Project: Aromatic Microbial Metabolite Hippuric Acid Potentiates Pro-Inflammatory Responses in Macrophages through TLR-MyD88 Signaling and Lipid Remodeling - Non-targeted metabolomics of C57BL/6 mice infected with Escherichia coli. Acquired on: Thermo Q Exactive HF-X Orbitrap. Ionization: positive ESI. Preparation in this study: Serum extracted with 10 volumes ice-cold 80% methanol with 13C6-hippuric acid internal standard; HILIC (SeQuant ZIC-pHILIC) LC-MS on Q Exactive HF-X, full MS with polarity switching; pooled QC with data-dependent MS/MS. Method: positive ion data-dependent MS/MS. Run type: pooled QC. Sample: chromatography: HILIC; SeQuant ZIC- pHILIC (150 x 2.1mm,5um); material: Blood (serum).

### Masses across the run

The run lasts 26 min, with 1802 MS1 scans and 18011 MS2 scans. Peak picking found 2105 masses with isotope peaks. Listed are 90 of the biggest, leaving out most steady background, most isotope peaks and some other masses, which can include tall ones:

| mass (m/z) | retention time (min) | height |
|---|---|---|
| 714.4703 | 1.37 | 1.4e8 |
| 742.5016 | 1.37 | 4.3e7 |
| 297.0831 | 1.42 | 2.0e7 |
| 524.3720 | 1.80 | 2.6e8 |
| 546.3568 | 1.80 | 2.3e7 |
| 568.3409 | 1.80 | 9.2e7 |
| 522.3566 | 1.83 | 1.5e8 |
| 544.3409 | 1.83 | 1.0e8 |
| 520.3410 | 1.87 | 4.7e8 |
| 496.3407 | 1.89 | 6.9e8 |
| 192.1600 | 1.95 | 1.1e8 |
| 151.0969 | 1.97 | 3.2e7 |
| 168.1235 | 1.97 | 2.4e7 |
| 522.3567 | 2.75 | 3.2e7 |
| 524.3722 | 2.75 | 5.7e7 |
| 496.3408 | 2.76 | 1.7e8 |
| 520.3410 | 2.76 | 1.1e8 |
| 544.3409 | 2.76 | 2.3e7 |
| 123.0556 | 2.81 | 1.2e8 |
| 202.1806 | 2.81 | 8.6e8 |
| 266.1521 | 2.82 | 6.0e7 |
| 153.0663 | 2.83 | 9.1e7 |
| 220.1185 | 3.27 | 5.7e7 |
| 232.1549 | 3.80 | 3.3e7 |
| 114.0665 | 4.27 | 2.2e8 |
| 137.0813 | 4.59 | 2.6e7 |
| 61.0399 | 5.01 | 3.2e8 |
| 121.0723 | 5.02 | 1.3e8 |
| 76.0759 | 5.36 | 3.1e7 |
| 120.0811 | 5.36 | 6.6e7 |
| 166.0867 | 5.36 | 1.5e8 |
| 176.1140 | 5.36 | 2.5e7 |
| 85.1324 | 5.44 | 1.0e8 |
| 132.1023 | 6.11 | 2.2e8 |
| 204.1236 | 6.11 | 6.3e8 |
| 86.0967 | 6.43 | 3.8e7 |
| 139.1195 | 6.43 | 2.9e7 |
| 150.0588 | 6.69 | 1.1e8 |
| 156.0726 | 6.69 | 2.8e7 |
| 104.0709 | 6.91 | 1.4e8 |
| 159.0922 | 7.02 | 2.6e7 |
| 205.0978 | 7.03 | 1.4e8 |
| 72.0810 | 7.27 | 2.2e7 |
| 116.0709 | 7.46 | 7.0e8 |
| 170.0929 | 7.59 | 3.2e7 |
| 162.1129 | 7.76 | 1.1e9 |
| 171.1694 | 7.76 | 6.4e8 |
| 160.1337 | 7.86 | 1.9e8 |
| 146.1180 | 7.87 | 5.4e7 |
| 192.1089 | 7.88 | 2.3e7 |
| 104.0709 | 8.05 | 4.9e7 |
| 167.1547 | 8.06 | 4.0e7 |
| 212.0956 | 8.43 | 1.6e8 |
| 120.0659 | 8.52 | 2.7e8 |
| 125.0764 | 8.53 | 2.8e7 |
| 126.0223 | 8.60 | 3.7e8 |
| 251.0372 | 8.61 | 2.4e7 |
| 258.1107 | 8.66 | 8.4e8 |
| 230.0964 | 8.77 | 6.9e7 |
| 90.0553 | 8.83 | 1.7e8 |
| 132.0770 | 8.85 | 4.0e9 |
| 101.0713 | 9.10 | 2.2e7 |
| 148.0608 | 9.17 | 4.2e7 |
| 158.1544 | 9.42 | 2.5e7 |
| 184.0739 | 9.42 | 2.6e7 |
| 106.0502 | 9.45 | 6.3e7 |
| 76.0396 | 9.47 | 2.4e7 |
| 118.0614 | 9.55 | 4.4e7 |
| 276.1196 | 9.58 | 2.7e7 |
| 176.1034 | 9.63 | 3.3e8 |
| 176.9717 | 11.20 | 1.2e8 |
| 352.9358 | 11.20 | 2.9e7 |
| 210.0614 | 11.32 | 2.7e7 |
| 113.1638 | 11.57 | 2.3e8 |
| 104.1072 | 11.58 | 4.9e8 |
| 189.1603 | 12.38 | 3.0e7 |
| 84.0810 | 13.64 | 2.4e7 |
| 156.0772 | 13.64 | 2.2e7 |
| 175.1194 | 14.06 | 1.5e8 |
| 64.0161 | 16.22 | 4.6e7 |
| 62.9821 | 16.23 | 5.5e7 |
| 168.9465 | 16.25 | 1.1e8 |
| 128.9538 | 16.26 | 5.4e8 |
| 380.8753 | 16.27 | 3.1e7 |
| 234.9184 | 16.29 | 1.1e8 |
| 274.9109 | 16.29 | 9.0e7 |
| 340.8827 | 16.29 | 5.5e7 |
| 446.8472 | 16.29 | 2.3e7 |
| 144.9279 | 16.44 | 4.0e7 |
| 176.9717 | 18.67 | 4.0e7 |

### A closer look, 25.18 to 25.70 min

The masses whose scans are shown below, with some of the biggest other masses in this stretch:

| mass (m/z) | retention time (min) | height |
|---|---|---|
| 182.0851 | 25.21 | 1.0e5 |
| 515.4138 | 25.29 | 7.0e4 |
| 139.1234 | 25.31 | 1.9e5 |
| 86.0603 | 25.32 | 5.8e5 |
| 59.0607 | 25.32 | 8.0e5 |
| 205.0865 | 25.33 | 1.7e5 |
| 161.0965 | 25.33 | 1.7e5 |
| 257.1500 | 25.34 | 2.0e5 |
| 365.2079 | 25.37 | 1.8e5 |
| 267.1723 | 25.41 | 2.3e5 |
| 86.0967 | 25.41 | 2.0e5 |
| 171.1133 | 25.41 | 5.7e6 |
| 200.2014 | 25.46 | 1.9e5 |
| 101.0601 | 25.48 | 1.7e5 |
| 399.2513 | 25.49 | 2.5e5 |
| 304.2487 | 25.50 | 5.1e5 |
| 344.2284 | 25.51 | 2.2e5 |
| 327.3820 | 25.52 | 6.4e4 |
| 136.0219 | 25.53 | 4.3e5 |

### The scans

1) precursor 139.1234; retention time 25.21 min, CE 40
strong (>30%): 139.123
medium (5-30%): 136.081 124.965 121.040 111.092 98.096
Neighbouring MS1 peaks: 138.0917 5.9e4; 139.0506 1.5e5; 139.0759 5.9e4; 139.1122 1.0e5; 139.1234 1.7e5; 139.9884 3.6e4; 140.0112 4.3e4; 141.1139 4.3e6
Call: Ion formula C8H15N2+; adduct and structure open. The spectrum may be mixed.

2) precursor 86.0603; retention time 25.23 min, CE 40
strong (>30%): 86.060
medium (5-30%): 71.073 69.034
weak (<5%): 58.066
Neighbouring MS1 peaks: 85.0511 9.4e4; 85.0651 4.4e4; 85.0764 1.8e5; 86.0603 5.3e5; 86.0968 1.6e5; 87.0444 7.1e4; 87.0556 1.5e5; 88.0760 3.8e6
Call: Likely formula C4H7NO ([M+H]+, ion C4H8NO+).

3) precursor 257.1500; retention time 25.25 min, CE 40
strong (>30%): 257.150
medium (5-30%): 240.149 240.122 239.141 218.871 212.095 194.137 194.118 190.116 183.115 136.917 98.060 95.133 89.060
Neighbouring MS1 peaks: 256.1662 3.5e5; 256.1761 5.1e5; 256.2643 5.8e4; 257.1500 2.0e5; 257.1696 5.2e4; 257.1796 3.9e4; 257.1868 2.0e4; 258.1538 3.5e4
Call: Best ion formula, uncertain: C12H21N2O4+. This scan alone may not settle the call.

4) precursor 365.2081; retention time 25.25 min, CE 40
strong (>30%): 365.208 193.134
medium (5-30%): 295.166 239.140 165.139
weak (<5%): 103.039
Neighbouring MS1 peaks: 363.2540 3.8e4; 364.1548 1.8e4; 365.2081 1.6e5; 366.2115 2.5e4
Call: Level 4: C19H28N2O5 | [M+H]+.
Peak formulas, by exact mass:
103.039 C4H7O3+
165.139 C10H17N2+
193.134 C11H17N2O+ loss of C8H12O4
239.140 C12H19N2O3+ loss of C7H10O2
295.166 C15H23N2O4+ loss of C4H6O
365.208 C19H29N2O5+ precursor

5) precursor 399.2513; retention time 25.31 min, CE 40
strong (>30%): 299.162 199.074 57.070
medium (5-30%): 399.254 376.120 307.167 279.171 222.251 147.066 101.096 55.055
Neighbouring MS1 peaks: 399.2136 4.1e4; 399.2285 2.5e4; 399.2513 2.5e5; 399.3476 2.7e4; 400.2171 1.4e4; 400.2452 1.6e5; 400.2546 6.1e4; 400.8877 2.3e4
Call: Tri(butoxyethyl)phosphate, CCCCOCCOP(=O)(OCCOCCCC)OCCOCCCC or a close isomer (C18H39O7P, [M+H]+). Class: Organic phosphoric acids and derivatives.
Ranked candidates for C18H39O7P [M+H]+:
Tri(butoxyethyl)phosphate, CCCCOCCOP(=O)(OCCOCCCC)OCCOCCCC 40%
tris[2-(2-methylpropoxy)ethyl] phosphate, CC(C)COCCOP(=O)(OCCOCC(C)C)OCCOCC(C)C 4%
something else 56%
Peak formulas, by exact mass:
55.055 C4H7+
57.070 C4H9+
101.096 C6H13O+
147.066 C6H11O4+
199.074 C6H16O5P+
299.162 C12H28O6P+ loss of C6H12O
399.254 C18H40O7P+ precursor

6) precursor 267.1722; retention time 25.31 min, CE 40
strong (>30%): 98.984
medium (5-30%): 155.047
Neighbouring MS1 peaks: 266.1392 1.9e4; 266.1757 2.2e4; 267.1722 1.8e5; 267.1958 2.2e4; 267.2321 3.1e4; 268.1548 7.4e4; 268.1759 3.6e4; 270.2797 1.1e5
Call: Best structure, with high confidence: Tributyl phosphate, CCCCOP(=O)(OCCCC)OCCCC (C12H27O4P, [M+H]+). Class: Organic phosphoric acids and derivatives.
Ranked candidates for C12H27O4P [M+H]+:
Tributyl phosphate, CCCCOP(=O)(OCCCC)OCCCC 91%
something else 9%
Peak formulas, by exact mass:
98.984 H4O4P+ loss of C12H24
155.047 C4H12O4P+ loss of C8H16

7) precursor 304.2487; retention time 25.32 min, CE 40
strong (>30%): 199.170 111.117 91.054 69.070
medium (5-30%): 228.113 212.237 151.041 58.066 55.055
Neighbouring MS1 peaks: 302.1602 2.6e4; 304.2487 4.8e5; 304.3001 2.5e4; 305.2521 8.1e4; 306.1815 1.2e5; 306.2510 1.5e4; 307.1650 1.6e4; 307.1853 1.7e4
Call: Ion formula C16H34NO4+; adduct and structure open. Class: Carboxylic acids and derivatives.
Peak formulas, by exact mass:
55.055 C4H7+
69.070 C5H9+
91.054 C7H7+
111.117 C8H15+ loss of C8H19NO4
199.170 C12H23O2+ loss of C4H11NO2
212.237 C14H30N+ loss of C2H4O4

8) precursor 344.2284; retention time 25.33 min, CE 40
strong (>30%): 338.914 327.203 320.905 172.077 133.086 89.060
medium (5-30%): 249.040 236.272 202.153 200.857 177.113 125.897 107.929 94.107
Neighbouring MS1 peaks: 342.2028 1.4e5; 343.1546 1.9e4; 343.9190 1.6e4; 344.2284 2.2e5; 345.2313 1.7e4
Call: Likely heptaethylene glycol, OCCOCCOCCOCCOCCOCCOCCO or a close isomer (C14H30O8, [M+NH4]+).
Ranked candidates for C14H30O8 [M+NH4]+:
heptaethylene glycol, OCCOCCOCCOCCOCCOCCOCCO 47%
something else 53%
Peak formulas, by exact mass:
89.060 C4H9O2+
133.086 C6H13O3+
177.113 C8H17O4+
327.203 C14H31O8+ loss of NH3

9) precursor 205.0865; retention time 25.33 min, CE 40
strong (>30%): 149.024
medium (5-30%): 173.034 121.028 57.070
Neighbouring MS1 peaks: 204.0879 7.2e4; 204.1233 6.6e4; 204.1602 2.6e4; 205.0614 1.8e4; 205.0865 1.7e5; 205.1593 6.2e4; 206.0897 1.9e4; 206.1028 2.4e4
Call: Ion formula C12H13O3+; adduct and structure open. Class: Benzene and substituted derivatives.
Peak formulas, by exact mass:
57.070 C4H9+ loss of C8H4O3
121.028 C7H5O2+ loss of C5H8O
149.024 C8H5O3+ loss of C4H8

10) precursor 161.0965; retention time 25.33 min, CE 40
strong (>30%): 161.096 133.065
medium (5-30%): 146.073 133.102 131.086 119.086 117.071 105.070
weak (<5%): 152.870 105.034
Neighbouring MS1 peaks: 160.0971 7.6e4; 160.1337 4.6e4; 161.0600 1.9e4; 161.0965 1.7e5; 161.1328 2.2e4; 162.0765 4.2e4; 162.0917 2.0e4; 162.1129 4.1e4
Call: Ion formula C11H13O+; adduct and structure open. Possibly formed in the source.
Peak formulas, by exact mass:
105.034 C7H5O+ loss of C4H8
105.070 C8H9+ loss of C3H4O
117.071 C9H9+ loss of C2H4O
119.086 C9H11+ loss of C2H2O
131.086 C10H11+ loss of CH2O
133.065 C9H9O+ loss of C2H4
133.102 C10H13+ loss of CO
146.073 C10H10O+•
161.096 C11H13O+ precursor

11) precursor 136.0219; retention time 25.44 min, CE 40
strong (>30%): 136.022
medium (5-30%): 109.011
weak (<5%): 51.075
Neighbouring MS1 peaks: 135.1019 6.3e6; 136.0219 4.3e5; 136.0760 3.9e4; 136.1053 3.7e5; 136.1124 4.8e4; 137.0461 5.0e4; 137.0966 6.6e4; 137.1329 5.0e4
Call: Ion formula C7H6NS+; adduct and structure open. This scan alone may not settle the call. The spectrum may be mixed.
Peak formulas, by exact mass:
109.011 C6H5S+ loss of HCN
136.022 C7H6NS+ precursor

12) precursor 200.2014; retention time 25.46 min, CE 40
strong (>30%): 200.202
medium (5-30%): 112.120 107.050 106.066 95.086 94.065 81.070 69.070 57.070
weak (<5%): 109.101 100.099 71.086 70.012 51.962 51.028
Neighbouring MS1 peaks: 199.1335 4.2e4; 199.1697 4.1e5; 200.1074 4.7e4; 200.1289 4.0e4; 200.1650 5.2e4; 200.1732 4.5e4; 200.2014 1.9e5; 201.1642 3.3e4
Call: Ion formula C12H26NO+; adduct and structure open. The spectrum may be mixed.

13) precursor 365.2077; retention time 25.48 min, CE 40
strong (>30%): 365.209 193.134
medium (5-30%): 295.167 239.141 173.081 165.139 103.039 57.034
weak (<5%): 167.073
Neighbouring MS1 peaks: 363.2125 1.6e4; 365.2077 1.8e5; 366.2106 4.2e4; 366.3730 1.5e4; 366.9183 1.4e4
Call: Tentative formulas, best first: C19H29N2O5+, score 0.82. If right, neutral C19H28N2O5, [M+H]+. If C19H29N2O5+: fragment formulas: 295.167 C15H23N2O4+, 193.134 C11H17N2O+, 173.081 C8H13O4+, 165.139 C10H17N2+, 103.039 C4H7O3+, 57.034 C3H5O+. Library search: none.

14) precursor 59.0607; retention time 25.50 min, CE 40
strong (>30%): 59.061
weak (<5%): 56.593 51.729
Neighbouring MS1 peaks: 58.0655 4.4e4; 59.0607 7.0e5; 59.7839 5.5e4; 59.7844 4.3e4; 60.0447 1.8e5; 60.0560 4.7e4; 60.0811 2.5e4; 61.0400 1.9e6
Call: Ion formula C2H7N2+; adduct and structure open. Possibly formed in the source.

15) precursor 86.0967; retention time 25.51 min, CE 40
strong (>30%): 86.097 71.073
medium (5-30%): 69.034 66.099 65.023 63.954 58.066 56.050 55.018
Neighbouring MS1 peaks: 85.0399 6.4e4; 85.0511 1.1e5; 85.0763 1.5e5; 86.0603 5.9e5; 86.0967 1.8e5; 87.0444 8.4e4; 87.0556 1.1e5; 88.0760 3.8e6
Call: Ion formula C5H12N+; adduct and structure open. Class: Organonitrogen compounds. This scan alone may not settle the call. The spectrum may be mixed.
Ranked candidates:
n,n,n-trimethylethenaminium, C=C[N+](C)(C)C as [M]+ 26%
2-ethyl-1-methylaziridine, CCC1CN1C as [M+H]+ 4%
1,1-dimethylazetidin-1-ium, C[N+]1(C)CCC1 as [M]+ 3%
something else 67%
Peak formulas, by exact mass:
56.050 C3H6N+ loss of C2H6
58.066 C3H8N+ loss of C2H4
86.097 C5H12N+ precursor

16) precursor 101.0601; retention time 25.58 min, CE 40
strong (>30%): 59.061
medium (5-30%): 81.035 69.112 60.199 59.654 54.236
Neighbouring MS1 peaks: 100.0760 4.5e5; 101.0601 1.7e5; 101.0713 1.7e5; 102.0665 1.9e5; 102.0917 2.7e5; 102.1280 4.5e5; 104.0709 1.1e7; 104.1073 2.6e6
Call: Ion formula C5H9O2+; adduct and structure open. This scan alone may not settle the call. Much of the strong signal is not assigned to this ion. The spectrum may be mixed.

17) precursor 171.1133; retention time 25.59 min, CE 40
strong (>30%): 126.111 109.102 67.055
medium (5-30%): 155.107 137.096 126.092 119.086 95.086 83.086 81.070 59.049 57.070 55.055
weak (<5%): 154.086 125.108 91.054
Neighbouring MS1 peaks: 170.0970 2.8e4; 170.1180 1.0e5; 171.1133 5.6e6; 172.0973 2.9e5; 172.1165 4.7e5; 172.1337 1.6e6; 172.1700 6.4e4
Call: Ion formula C8H15N2O2+; adduct and structure open.

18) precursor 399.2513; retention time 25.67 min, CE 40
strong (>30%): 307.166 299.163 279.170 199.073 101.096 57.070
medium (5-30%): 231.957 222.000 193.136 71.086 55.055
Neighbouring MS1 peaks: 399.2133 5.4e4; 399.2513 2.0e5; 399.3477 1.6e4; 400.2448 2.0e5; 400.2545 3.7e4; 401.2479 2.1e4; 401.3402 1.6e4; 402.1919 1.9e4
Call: Likely Tri(butoxyethyl)phosphate, CCCCOCCOP(=O)(OCCOCCCC)OCCOCCCC or a close isomer (C18H39O7P, [M+H]+). Class: Organic phosphoric acids and derivatives.
Ranked candidates for C18H39O7P [M+H]+:
Tri(butoxyethyl)phosphate, CCCCOCCOP(=O)(OCCOCCCC)OCCOCCCC 40%
tris[2-(2-methylpropoxy)ethyl] phosphate, CC(C)COCCOP(=O)(OCCOCC(C)C)OCCOCC(C)C 4%
something else 56%
Peak formulas, by exact mass:
55.055 C4H7+
57.070 C4H9+
71.086 C5H11+
101.096 C6H13O+
199.073 C6H16O5P+
299.163 C12H28O6P+ loss of C6H12O

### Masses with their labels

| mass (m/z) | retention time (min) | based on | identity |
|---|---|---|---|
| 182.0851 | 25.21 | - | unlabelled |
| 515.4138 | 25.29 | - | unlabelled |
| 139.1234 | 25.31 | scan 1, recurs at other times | probably C8H15N2+ (the spectrum may be mixed) (perhaps background, or a peak's tail) |
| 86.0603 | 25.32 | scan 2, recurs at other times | probably C4H7NO [M+H]+ (perhaps background, or a peak's tail) |
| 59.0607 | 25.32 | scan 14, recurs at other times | probably C2H7N2+ (perhaps background, or a peak's tail) |
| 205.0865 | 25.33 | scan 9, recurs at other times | C12H13O3+ (perhaps background, or a peak's tail) |
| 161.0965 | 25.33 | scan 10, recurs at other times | C11H13O+ (perhaps background, or a peak's tail) |
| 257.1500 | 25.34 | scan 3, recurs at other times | tentatively C12H21N2O4+ (perhaps background, or a peak's tail) |
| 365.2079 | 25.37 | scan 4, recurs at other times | probably C19H28N2O5 [M+H]+ (perhaps background, or a peak's tail) |
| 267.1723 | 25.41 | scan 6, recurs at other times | Tributyl phosphate, C12H27O4P [M+H]+, usually a lab contaminant (perhaps background, or a peak's tail) |
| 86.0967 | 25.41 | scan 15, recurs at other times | probably C5H12N+ (the spectrum may be mixed) (perhaps background, or a peak's tail) |
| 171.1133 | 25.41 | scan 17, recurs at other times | probably C8H15N2O2+ (perhaps background, or a peak's tail) |
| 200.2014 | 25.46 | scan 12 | probably C12H26NO+ (the spectrum may be mixed) |
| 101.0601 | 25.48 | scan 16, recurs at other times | probably C5H9O2+ (the spectrum may be mixed) (perhaps background, or a peak's tail) |
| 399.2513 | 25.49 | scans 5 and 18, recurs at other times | Tri(butoxyethyl)phosphate or an isomer, C18H39O7P [M+H]+, usually a lab contaminant (perhaps background, or a peak's tail) |
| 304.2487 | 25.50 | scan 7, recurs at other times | C16H34NO4+ (perhaps background, or a peak's tail) |
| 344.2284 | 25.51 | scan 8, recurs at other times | likely heptaethylene glycol or an isomer, C14H30O8 [M+NH4]+, usually a lab contaminant (perhaps background, or a peak's tail) |
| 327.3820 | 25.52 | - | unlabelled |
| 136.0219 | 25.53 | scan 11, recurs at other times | probably C7H6NS+ (the spectrum may be mixed) (perhaps background, or a peak's tail) |